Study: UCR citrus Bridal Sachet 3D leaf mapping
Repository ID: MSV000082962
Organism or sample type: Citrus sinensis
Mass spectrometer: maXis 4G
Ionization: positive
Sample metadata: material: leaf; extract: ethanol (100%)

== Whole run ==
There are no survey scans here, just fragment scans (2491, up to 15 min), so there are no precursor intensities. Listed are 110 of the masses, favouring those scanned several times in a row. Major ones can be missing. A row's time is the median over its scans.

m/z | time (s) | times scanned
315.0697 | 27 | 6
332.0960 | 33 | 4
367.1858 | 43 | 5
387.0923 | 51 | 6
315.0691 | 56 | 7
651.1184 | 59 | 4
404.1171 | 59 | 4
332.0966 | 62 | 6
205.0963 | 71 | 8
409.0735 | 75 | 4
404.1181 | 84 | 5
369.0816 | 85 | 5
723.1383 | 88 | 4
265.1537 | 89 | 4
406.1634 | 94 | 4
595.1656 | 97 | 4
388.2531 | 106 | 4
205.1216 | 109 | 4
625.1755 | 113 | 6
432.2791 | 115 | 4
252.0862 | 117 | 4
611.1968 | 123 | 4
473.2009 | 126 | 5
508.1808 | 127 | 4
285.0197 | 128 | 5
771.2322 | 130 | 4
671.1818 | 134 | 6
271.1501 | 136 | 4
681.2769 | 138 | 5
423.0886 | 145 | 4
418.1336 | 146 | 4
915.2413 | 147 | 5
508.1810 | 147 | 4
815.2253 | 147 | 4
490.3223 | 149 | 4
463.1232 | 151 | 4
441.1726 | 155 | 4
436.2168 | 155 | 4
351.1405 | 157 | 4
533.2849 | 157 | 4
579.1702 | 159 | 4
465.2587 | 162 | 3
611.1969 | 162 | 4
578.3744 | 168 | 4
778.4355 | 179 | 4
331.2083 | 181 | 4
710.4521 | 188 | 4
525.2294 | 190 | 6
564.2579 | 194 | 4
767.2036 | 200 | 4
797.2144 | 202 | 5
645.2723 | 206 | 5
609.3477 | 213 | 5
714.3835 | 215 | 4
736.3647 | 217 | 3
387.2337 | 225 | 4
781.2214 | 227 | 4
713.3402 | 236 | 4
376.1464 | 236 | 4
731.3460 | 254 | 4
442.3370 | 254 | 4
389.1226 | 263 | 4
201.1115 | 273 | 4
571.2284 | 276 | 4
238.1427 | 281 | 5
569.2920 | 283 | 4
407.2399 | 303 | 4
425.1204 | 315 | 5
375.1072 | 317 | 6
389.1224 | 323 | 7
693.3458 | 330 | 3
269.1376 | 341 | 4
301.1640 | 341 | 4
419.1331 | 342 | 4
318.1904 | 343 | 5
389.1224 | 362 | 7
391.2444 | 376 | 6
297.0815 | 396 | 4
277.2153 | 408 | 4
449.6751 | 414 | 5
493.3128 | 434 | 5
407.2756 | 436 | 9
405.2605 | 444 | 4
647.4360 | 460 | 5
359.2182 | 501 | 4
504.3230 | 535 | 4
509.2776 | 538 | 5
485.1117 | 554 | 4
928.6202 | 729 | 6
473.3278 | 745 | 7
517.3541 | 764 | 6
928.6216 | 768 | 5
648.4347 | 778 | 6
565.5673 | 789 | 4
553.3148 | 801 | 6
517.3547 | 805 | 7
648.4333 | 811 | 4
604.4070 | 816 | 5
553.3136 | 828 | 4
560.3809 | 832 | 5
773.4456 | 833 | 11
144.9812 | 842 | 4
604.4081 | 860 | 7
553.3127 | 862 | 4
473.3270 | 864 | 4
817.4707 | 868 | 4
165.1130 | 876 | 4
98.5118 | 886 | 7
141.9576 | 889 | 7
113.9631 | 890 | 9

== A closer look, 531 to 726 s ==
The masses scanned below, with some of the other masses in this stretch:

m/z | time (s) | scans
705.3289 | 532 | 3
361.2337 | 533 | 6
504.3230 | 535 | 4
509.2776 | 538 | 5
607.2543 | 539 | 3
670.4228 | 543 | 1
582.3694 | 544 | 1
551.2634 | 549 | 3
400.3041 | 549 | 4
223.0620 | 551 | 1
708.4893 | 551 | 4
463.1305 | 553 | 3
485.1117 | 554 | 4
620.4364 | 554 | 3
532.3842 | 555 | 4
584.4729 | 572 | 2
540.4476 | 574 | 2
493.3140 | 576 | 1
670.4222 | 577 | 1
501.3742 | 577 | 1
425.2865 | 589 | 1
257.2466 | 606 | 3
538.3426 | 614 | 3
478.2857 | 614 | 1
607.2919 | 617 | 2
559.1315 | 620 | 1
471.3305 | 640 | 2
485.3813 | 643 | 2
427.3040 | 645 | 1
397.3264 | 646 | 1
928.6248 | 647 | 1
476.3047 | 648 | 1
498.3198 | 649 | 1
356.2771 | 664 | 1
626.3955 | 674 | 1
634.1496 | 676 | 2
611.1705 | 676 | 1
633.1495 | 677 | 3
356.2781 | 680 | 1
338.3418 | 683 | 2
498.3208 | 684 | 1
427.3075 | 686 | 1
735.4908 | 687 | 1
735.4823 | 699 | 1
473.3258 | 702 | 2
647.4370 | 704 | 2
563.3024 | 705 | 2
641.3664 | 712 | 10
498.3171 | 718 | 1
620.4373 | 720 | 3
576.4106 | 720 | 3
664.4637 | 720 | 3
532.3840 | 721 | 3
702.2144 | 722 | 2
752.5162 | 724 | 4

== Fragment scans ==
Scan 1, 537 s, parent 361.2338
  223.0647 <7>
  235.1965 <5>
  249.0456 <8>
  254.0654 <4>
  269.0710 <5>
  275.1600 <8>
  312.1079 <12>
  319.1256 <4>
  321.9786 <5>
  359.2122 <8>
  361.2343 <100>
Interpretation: Ion formula probably C22H33O4+. This scan alone may not settle the call.

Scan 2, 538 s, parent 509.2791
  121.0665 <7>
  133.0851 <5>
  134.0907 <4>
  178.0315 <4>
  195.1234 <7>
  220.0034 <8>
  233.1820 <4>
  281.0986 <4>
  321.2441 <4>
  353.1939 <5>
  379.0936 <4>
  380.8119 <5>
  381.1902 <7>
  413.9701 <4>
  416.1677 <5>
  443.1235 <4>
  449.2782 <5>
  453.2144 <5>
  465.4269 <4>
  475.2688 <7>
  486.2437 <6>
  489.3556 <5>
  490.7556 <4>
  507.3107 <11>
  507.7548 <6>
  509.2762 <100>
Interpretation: Ion formula probably C29H43NaO4P+. Another ion of the same compound would help confirm this.

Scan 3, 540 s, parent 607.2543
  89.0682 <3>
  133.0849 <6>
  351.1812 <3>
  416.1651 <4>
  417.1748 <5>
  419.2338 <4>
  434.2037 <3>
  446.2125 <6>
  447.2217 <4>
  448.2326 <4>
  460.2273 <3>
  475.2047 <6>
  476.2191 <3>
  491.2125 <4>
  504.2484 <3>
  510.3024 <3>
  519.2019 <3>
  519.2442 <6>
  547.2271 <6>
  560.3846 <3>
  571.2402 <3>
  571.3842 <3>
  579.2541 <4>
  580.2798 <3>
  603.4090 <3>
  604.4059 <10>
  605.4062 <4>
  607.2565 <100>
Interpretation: Ion formula probably C35H35N4O6+. This scan alone may not settle the call.
Peak assignments: 416.1651 = C29H22NO2+ (C6H13N3O4 lost); 417.1748 = C20H25N4O6+ (C15H10 lost); 434.2037 = C25H28N3O4+ (C10H7NO2 lost); 446.2125 = C31H28NO2+ (C4H7N3O4 lost); 460.2273 = C32H30NO2+ (C3H5N3O4 lost); 491.2125 = C28H31N2O6+ (C7H4N2 lost); 519.2019 = C31H27N4O4+ (C4H8O2 lost); 547.2271 = C33H31N4O4+ (C2H4O2 lost); 579.2541 = C34H35N4O5+ (CO lost); 607.2565 = precursor

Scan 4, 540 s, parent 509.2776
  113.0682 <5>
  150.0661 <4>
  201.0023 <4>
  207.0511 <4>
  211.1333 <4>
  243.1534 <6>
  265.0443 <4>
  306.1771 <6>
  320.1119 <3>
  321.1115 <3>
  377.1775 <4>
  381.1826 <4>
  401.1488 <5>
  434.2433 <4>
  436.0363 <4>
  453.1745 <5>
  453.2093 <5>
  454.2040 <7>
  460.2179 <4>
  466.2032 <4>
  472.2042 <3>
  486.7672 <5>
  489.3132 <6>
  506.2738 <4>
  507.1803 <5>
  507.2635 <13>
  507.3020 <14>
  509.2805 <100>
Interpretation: Ion formula probably C29H43NaO4P+. Another ion of the same compound would help confirm this.

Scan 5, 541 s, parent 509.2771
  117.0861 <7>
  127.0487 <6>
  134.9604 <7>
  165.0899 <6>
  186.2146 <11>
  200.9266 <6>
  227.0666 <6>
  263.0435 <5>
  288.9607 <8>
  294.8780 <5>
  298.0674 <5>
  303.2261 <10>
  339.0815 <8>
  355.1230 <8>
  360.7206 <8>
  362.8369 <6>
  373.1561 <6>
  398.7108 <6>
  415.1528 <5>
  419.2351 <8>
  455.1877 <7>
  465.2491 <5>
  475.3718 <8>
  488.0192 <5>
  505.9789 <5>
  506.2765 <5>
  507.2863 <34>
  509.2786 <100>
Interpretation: Ion formula probably C31H38N2NaO3+. Another ion of the same compound would help confirm this.

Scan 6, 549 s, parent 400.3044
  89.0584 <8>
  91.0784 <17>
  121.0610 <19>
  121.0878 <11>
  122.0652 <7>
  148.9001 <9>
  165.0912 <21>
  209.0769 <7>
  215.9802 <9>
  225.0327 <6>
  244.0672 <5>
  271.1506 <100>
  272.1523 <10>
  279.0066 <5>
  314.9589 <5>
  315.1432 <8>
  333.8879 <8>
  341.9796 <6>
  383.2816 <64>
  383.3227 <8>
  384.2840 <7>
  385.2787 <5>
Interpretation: The ion is C22H42NO5+. This scan alone may not settle the call.
Peak assignments: 165.0912 = C10H13O2+; 271.1506 = C14H23O5+ (C8H19N lost)

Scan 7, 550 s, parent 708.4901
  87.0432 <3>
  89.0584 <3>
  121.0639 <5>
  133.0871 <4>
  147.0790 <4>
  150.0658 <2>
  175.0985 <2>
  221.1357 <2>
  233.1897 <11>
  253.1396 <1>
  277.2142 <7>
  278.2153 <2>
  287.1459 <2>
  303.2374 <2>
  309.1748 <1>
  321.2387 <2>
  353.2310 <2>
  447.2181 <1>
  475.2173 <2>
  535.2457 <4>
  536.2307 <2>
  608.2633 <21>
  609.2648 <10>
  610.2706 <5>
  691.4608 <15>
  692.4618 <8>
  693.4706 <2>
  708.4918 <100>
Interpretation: The ion is C36H70NO12+. This scan alone may not settle the call.
Peak assignments: 87.0432 = C4H7O2+; 89.0584 = C4H9O2+; 121.0639 = C8H9O+; 147.0790 = C10H11O+; 221.1357 = C10H21O5+; 233.1897 = C16H25O+; 277.2142 = C18H29O2+; 287.1459 = C14H23O6+; 321.2387 = C20H33O3+; 353.2310 = C20H33O5+; 691.4608 = C36H67O12+ (NH3 lost); 692.4618 = C35H66NO12+ (CH4 lost); 708.4918 = precursor

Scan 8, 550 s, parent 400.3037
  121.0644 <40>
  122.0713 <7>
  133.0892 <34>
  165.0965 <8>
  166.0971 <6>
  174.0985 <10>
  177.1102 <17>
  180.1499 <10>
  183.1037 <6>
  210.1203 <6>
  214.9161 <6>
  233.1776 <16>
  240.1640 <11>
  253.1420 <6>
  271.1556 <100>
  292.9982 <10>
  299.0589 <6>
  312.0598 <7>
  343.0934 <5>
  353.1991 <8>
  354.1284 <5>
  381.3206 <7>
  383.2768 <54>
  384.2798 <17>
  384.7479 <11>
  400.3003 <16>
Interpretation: Ion formula probably C22H42NO5+.
Peak assignments: 121.0644 = C8H9O+; 271.1556 = C14H23O5+ (C8H19N lost); 383.2768 = C22H39O5+ (NH3 lost); 400.3003 = precursor

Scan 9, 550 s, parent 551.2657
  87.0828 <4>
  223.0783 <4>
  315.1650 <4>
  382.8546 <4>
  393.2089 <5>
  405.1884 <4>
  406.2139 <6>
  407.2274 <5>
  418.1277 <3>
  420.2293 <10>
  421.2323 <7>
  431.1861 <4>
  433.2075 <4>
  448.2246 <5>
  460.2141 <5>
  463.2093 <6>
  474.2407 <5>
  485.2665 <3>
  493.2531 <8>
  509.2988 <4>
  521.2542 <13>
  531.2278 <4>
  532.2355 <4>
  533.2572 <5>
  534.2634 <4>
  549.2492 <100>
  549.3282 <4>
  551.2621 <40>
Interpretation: Precursor loses CH2O to 521.2542. Candidate ion formulas, none certain: C33H35N4O4+, score 0.11.

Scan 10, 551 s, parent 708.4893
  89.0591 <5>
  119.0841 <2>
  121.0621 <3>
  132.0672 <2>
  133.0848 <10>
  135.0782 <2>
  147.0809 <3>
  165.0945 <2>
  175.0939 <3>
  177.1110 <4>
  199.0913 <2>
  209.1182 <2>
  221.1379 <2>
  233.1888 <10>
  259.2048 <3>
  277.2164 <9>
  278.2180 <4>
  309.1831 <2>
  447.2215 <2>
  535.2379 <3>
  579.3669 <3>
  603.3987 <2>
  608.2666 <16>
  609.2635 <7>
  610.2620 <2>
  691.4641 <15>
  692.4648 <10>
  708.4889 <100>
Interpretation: Likely formula C36H66O12 ([M+NH4]+, ion C36H70NO12+). This scan alone may not settle the call.
Peak assignments: 89.0591 = C4H9O2+; 119.0841 = C9H11+; 133.0848 = C6H13O3+; 147.0809 = C10H11O+; 177.1110 = C8H17O4+; 209.1182 = C12H17O3+; 221.1379 = C10H21O5+; 233.1888 = C16H25O+; 259.2048 = C18H27O+; 277.2164 = C18H29O2+; 309.1831 = C21H25O2+; 579.3669 = C29H55O11+ (C7H15NO lost); 691.4641 = C36H67O12+ (NH3 lost); 708.4889 = precursor
Structure candidates for C36H66O12 [M+NH4]+, most likely first: Octoxynol-11, CC(C)(C)CC(C)(C)c1ccc(OCCOCCOCCOCCOCCOCCOCCOCCOCCOCCOCCO)cc1 (20%); CCCCCCCCc1ccc(OCCOCCOCCOCCOCCOCCOCCOCCOCCOCCOCCO)cc1 (12%); none of these (68%)

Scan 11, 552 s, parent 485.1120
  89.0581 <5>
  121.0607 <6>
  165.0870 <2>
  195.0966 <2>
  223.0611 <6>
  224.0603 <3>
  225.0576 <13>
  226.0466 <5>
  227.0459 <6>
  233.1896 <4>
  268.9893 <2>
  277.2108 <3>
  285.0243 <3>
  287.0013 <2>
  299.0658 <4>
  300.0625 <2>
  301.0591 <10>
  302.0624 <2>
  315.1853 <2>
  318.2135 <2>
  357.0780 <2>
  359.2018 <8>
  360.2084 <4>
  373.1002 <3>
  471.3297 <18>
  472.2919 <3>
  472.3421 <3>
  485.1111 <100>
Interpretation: Ion formula probably C23H21F3N2NaO3S+. Another ion of the same compound would help confirm this.
Peak assignments: 225.0576 = C11H13O3S+; 485.1111 = precursor

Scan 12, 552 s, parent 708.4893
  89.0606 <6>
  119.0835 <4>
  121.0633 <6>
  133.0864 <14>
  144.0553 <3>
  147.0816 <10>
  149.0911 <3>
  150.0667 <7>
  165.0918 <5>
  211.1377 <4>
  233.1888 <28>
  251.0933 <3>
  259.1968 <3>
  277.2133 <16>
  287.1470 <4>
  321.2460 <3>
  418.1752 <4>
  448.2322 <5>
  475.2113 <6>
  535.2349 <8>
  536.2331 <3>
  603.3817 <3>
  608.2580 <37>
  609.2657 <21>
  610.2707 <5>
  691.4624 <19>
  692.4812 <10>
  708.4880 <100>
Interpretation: Likely formula C36H66O12 ([M+NH4]+, ion C36H70NO12+).
Peak assignments: 89.0606 = C4H9O2+; 119.0835 = C9H11+; 121.0633 = C8H9O+; 133.0864 = C6H13O3+; 165.0918 = C10H13O2+; 233.1888 = C16H25O+; 277.2133 = C18H29O2+; 287.1470 = C14H23O6+; 691.4624 = C36H67O12+ (NH3 lost); 708.4880 = precursor
Structure candidates for C36H66O12 [M+NH4]+, most likely first: Octoxynol-11, CC(C)(C)CC(C)(C)c1ccc(OCCOCCOCCOCCOCCOCCOCCOCCOCCOCCOCCO)cc1 (18%); CCCCCCCCc1ccc(OCCOCCOCCOCCOCCOCCOCCOCCOCCOCCOCCO)cc1 (18%); none of these (64%)

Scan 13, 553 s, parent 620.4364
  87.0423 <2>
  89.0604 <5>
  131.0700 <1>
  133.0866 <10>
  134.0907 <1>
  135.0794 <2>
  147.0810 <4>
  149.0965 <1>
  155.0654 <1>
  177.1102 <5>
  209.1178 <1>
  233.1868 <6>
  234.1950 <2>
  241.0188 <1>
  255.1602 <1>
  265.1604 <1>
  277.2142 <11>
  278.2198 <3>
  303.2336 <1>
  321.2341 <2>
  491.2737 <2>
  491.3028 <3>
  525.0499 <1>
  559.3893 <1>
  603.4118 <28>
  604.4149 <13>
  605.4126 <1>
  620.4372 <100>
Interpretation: Tentatively Igepal CA, CC(C)(C)CC(C)(C)c1ccc(OCCOCCOCCOCCOCCOCCOCCOCCOCCO)cc1 (C32H58O10, [M+NH4]+). Class: Benzene and substituted derivatives.
Peak assignments: 87.0423 = C4H7O2+; 89.0604 = C4H9O2+; 131.0700 = C6H11O3+; 133.0866 = C6H13O3+; 135.0794 = C9H11O+; 147.0810 = C10H11O+; 149.0965 = C10H13O+; 177.1102 = C8H17O4+; 209.1178 = C12H17O3+; 233.1868 = C16H25O+; 241.0188 = C6H9O10+; 277.2142 = C18H29O2+; 303.2336 = C20H31O2+; 603.4118 = C32H59O10+ (NH3 lost); 620.4372 = precursor
Structure candidates for C32H58O10 [M+NH4]+, most likely first: Igepal CA, CC(C)(C)CC(C)(C)c1ccc(OCCOCCOCCOCCOCCOCCOCCOCCOCCO)cc1 (56%); CCCCCCCCc1ccc(OCCOCCOCCOCCOCCOCCOCCOCCOCCO)cc1 (13%); none of these (31%)

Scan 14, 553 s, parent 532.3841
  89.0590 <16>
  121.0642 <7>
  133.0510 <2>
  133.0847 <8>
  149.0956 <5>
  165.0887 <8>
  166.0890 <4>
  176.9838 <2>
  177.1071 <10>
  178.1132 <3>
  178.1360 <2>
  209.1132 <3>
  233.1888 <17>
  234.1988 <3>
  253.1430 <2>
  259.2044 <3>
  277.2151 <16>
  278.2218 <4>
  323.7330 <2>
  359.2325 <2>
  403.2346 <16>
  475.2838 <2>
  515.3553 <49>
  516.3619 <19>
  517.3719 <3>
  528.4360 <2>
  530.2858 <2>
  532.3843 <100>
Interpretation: Likely CC(C)(C)CC(C)(C)c1ccc(OCCOCCOCCOCCOCCOCCOCCO)cc1 (C28H50O8, [M+NH4]+). Class: Benzene and substituted derivatives.
Peak assignments: 121.0642 = C8H9O+; 149.0956 = C10H13O+; 233.1888 = C16H25O+; 253.1430 = C14H21O4+; 259.2044 = C18H27O+; 277.2151 = C18H29O2+; 403.2346 = C20H35O8+ (C8H19N lost); 515.3553 = C28H51O8+ (NH3 lost); 532.3843 = precursor
Structure candidates for C28H50O8 [M+NH4]+, most likely first: CC(C)(C)CC(C)(C)c1ccc(OCCOCCOCCOCCOCCOCCOCCO)cc1 (74%); CCCCCC(C)(C)c1ccc(OCCOCCOCCOCCOCCOCCOCCO)cc1 (4%); none of these (22%)

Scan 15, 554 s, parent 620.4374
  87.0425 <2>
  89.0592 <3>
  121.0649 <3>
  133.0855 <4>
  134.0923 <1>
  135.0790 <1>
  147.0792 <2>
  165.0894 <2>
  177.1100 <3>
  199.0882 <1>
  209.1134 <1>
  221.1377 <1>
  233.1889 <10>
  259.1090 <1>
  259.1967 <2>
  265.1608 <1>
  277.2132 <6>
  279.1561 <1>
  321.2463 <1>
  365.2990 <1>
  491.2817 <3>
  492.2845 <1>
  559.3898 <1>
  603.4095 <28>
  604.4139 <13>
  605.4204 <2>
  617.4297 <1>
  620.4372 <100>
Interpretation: Tentatively Igepal CA, CC(C)(C)CC(C)(C)c1ccc(OCCOCCOCCOCCOCCOCCOCCOCCOCCO)cc1 (C32H58O10, [M+NH4]+).
Peak assignments: 87.0425 = C4H7O2+; 89.0592 = C4H9O2+; 121.0649 = C8H9O+; 133.0855 = C6H13O3+; 147.0792 = C10H11O+; 165.0894 = C10H13O2+; 177.1100 = C8H17O4+; 233.1889 = C16H25O+; 277.2132 = C18H29O2+; 491.2817 = C24H43O10+ (C8H19N lost); 603.4095 = C32H59O10+ (NH3 lost); 620.4372 = precursor
Structure candidates for C32H58O10 [M+NH4]+, most likely first: Igepal CA, CC(C)(C)CC(C)(C)c1ccc(OCCOCCOCCOCCOCCOCCOCCOCCOCCO)cc1 (57%); CCCCCCCCc1ccc(OCCOCCOCCOCCOCCOCCOCCOCCOCCO)cc1 (13%); none of these (30%)

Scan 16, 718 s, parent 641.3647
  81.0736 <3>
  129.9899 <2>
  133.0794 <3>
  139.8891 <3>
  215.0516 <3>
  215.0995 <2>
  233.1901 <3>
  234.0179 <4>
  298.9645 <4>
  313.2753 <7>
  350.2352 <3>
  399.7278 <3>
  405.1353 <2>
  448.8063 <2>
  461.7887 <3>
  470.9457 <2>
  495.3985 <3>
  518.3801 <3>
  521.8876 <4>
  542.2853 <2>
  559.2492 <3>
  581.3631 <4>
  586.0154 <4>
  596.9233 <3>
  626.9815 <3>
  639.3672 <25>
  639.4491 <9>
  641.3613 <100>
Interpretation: The ion is C32H58KO10+. Another ion of the same compound would help confirm this.

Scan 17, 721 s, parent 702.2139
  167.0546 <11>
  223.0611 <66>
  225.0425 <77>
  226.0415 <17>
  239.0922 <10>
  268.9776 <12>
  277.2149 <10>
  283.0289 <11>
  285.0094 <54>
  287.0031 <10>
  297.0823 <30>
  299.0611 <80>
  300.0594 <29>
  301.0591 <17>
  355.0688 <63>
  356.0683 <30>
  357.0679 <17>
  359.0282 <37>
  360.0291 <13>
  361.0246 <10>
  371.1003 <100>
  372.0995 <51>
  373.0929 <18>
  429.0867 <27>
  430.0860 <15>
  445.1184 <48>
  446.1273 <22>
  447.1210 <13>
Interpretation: Reads as siloxane background ion.

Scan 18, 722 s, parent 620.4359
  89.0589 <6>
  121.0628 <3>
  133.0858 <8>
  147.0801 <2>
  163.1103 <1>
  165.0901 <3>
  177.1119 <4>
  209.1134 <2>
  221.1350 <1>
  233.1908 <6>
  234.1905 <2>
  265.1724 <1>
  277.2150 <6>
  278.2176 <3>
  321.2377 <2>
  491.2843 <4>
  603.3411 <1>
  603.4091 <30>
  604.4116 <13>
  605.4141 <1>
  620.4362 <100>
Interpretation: Tentatively Igepal CA, CC(C)(C)CC(C)(C)c1ccc(OCCOCCOCCOCCOCCOCCOCCOCCOCCO)cc1 (C32H58O10, [M+NH4]+). Class: Benzene and substituted derivatives.
Peak assignments: 89.0589 = C4H9O2+; 121.0628 = C8H9O+; 133.0858 = C6H13O3+; 147.0801 = C10H11O+; 165.0901 = C10H13O2+; 177.1119 = C8H17O4+; 233.1908 = C16H25O+; 277.2150 = C18H29O2+; 491.2843 = C24H43O10+ (C8H19N lost); 603.4091 = C32H59O10+ (NH3 lost); 620.4362 = precursor
Structure candidates for C32H58O10 [M+NH4]+, most likely first: Igepal CA, CC(C)(C)CC(C)(C)c1ccc(OCCOCCOCCOCCOCCOCCOCCOCCOCCO)cc1 (59%); CCCCCCCCc1ccc(OCCOCCOCCOCCOCCOCCOCCOCCOCCO)cc1 (13%); none of these (28%)

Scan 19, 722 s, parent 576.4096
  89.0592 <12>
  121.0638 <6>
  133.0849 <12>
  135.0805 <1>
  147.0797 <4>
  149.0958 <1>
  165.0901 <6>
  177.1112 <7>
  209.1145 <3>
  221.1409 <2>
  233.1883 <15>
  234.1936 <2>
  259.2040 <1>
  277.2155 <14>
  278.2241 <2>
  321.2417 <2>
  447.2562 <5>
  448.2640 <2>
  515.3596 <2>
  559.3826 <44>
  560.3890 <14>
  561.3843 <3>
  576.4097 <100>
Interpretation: Likely Anapoe-X-114, CC(C)(C)CC(C)(C)c1ccc(OCCOCCOCCOCCOCCOCCOCCOCCO)cc1 (C30H54O9, [M+NH4]+).
Peak assignments: 89.0592 = C4H9O2+; 121.0638 = C8H9O+; 133.0849 = C6H13O3+; 147.0797 = C10H11O+; 165.0901 = C10H13O2+; 177.1112 = C8H17O4+; 209.1145 = C12H17O3+; 233.1883 = C16H25O+; 277.2155 = C18H29O2+; 447.2562 = C22H39O9+ (C8H19N lost); 559.3826 = C30H55O9+ (NH3 lost); 576.4097 = precursor
Structure candidates for C30H54O9 [M+NH4]+, most likely first: Anapoe-X-114, CC(C)(C)CC(C)(C)c1ccc(OCCOCCOCCOCCOCCOCCOCCOCCO)cc1 (74%); CCCCCCCCc1ccc(OCCOCCOCCOCCOCCOCCOCCOCCO)cc1 (4%); none of these (22%)

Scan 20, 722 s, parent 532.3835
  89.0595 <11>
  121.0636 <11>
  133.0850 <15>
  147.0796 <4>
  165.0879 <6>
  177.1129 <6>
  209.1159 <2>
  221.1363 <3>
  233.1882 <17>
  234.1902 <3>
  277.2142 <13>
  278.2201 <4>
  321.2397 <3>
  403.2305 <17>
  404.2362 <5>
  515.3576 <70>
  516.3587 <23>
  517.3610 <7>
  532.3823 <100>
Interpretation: Likely CC(C)(C)CC(C)(C)c1ccc(OCCOCCOCCOCCOCCOCCOCCO)cc1 (C28H50O8, [M+NH4]+).
Peak assignments: 121.0636 = C8H9O+; 147.0796 = C10H11O+; 233.1882 = C16H25O+; 277.2142 = C18H29O2+; 403.2305 = C20H35O8+ (C8H19N lost); 515.3576 = C28H51O8+ (NH3 lost); 532.3823 = precursor
Structure candidates for C28H50O8 [M+NH4]+, most likely first: CC(C)(C)CC(C)(C)c1ccc(OCCOCCOCCOCCOCCOCCOCCO)cc1 (76%); CCCCCC(C)(C)c1ccc(OCCOCCOCCOCCOCCOCCOCCO)cc1 (4%); none of these (20%)

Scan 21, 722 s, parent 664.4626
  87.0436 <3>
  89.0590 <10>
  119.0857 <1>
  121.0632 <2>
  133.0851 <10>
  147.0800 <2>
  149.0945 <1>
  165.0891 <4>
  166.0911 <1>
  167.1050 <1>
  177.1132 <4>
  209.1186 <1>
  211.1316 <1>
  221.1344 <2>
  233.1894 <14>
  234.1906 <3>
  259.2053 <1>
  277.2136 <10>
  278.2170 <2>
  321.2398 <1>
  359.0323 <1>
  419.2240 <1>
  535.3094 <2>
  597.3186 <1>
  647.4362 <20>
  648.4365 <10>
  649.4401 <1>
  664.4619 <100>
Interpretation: Tentatively Oxtoxynol-10, CC(C)(C)CC(C)(C)c1ccc(OCCOCCOCCOCCOCCOCCOCCOCCOCCOCCO)cc1 (C34H62O11, [M+NH4]+). Class: Benzene and substituted derivatives.
Peak assignments: 87.0436 = C4H7O2+; 89.0590 = C4H9O2+; 119.0857 = C9H11+; 121.0632 = C8H9O+; 133.0851 = C6H13O3+; 147.0800 = C10H11O+; 149.0945 = C10H13O+; 165.0891 = C10H13O2+; 167.1050 = C10H15O2+; 177.1132 = C8H17O4+; 211.1316 = C12H19O3+; 233.1894 = C16H25O+; 259.2053 = C18H27O+; 277.2136 = C18H29O2+; 321.2398 = C20H33O3+; 419.2240 = C20H35O9+; 535.3094 = C26H47O11+ (C8H19N lost); 647.4362 = C34H63O11+ (NH3 lost); 664.4619 = precursor
Structure candidates for C34H62O11 [M+NH4]+, most likely first: Oxtoxynol-10, CC(C)(C)CC(C)(C)c1ccc(OCCOCCOCCOCCOCCOCCOCCOCCOCCOCCO)cc1 (59%); CCCCCCCCc1ccc(OCCOCCOCCOCCOCCOCCOCCOCCOCCOCCO)cc1 (10%); CCCCCC(C)(C)c1ccc(OCCOCCOCCOCCOCCOCCOCCOCCOCCOCCO)cc1 (4%); none of these (27%)

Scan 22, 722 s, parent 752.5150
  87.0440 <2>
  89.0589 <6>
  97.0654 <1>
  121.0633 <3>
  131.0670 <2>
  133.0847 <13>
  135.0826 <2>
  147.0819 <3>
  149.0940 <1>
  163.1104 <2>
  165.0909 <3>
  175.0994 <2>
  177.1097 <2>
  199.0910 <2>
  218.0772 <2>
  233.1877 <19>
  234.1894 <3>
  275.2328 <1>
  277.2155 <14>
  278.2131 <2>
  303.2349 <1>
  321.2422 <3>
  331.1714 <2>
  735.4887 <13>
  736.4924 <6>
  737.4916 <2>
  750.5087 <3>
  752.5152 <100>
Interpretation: Tentatively CC(C)(C)CC(C)(C)c1ccc(OCCOCCOCCOCCOCCOCCOCCOCCOCCOCCOCCOCCO)cc1 or a related isomer (C38H70O13, [M+NH4]+).
Peak assignments: 87.0440 = C4H7O2+; 89.0589 = C4H9O2+; 97.0654 = C6H9O+; 121.0633 = C8H9O+; 133.0847 = C6H13O3+; 149.0940 = C10H13O+; 163.1104 = C11H15O+; 165.0909 = C10H13O2+; 233.1877 = C16H25O+; 277.2155 = C18H29O2+; 278.2131 = C17H28NO2+; 321.2422 = C20H33O3+; 331.1714 = C16H27O7+; 735.4887 = C38H71O13+ (NH3 lost)
Structure candidates for C38H70O13 [M+NH4]+, most likely first: CC(C)(C)CC(C)(C)c1ccc(OCCOCCOCCOCCOCCOCCOCCOCCOCCOCCOCCOCCO)cc1 (47%); CCCCCCCCc1ccc(OCCOCCOCCOCCOCCOCCOCCOCCOCCOCCOCCOCCO)cc1 (12%); none of these (41%)

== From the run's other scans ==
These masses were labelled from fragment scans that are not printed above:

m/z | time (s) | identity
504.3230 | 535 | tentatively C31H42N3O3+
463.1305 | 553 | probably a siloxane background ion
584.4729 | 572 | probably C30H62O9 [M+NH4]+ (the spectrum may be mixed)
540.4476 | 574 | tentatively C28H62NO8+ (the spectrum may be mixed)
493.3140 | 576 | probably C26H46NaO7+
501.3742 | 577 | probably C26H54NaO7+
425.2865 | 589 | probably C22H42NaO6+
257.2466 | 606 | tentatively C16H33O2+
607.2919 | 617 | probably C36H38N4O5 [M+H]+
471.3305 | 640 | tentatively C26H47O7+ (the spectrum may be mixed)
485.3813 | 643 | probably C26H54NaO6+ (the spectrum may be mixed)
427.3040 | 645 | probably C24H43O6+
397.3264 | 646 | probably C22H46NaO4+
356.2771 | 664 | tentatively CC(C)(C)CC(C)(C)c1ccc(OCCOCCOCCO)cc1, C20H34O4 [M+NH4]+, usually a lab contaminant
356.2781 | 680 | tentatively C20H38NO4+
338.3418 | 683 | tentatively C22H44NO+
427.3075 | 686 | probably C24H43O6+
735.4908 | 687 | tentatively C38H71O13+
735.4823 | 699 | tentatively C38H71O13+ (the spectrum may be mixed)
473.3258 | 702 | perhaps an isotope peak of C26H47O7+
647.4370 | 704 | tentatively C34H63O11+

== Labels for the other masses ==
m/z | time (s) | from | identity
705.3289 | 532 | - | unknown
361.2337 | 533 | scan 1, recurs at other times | tentatively C22H33O4+ (perhaps background, or a peak's tail)
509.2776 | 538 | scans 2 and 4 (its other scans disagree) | tentatively C29H43NaO4P+
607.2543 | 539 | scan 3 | tentatively C35H35N4O6+
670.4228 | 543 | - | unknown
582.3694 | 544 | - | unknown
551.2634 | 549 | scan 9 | unknown
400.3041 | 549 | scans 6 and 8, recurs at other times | probably C22H42NO5+ (perhaps background, or a peak's tail)
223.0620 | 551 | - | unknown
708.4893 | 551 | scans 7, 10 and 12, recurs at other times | probably C36H66O12 [M+NH4]+ (perhaps background, or a peak's tail)
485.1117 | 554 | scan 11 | tentatively C23H21F3N2NaO3S+
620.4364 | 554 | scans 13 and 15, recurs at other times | tentatively Igepal CA, C32H58O10 [M+NH4]+, usually a lab contaminant (perhaps background, or a peak's tail)
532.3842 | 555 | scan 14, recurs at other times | likely CC(C)(C)CC(C)(C)c1ccc(OCCOCCOCCOCCOCCOCCOCCO)cc1, C28H50O8 [M+NH4]+, usually a lab contaminant (perhaps background, or a peak's tail)
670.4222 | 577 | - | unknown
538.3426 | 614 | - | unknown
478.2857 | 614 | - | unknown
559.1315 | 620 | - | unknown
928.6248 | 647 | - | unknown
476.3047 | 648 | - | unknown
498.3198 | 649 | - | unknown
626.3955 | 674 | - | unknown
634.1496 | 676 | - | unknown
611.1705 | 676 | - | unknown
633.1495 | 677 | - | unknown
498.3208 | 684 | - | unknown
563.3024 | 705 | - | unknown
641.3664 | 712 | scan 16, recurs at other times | probably C32H58KO10+ (perhaps background, or a peak's tail)
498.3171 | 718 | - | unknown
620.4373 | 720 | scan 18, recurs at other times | tentatively Igepal CA, C32H58O10 [M+NH4]+, usually a lab contaminant (perhaps background, or a peak's tail)
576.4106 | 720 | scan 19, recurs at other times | likely Anapoe-X-114, C30H54O9 [M+NH4]+, usually a lab contaminant (perhaps background, or a peak's tail)
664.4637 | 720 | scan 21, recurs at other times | tentatively Oxtoxynol-10, C34H62O11 [M+NH4]+, usually a lab contaminant (perhaps background, or a peak's tail)
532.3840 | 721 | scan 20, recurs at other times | likely CC(C)(C)CC(C)(C)c1ccc(OCCOCCOCCOCCOCCOCCOCCO)cc1, C28H50O8 [M+NH4]+, usually a lab contaminant (perhaps background, or a peak's tail)
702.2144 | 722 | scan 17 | probably a siloxane background ion
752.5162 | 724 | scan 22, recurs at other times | tentatively CC(C)(C)CC(C)(C)c1ccc(OCCOCCOCCOCCOCCOCCOCCOCCOCCOCCOCCOCCO)cc1 or an isomer, C38H70O13 [M+NH4]+, usually a lab contaminant (perhaps background, or a peak's tail)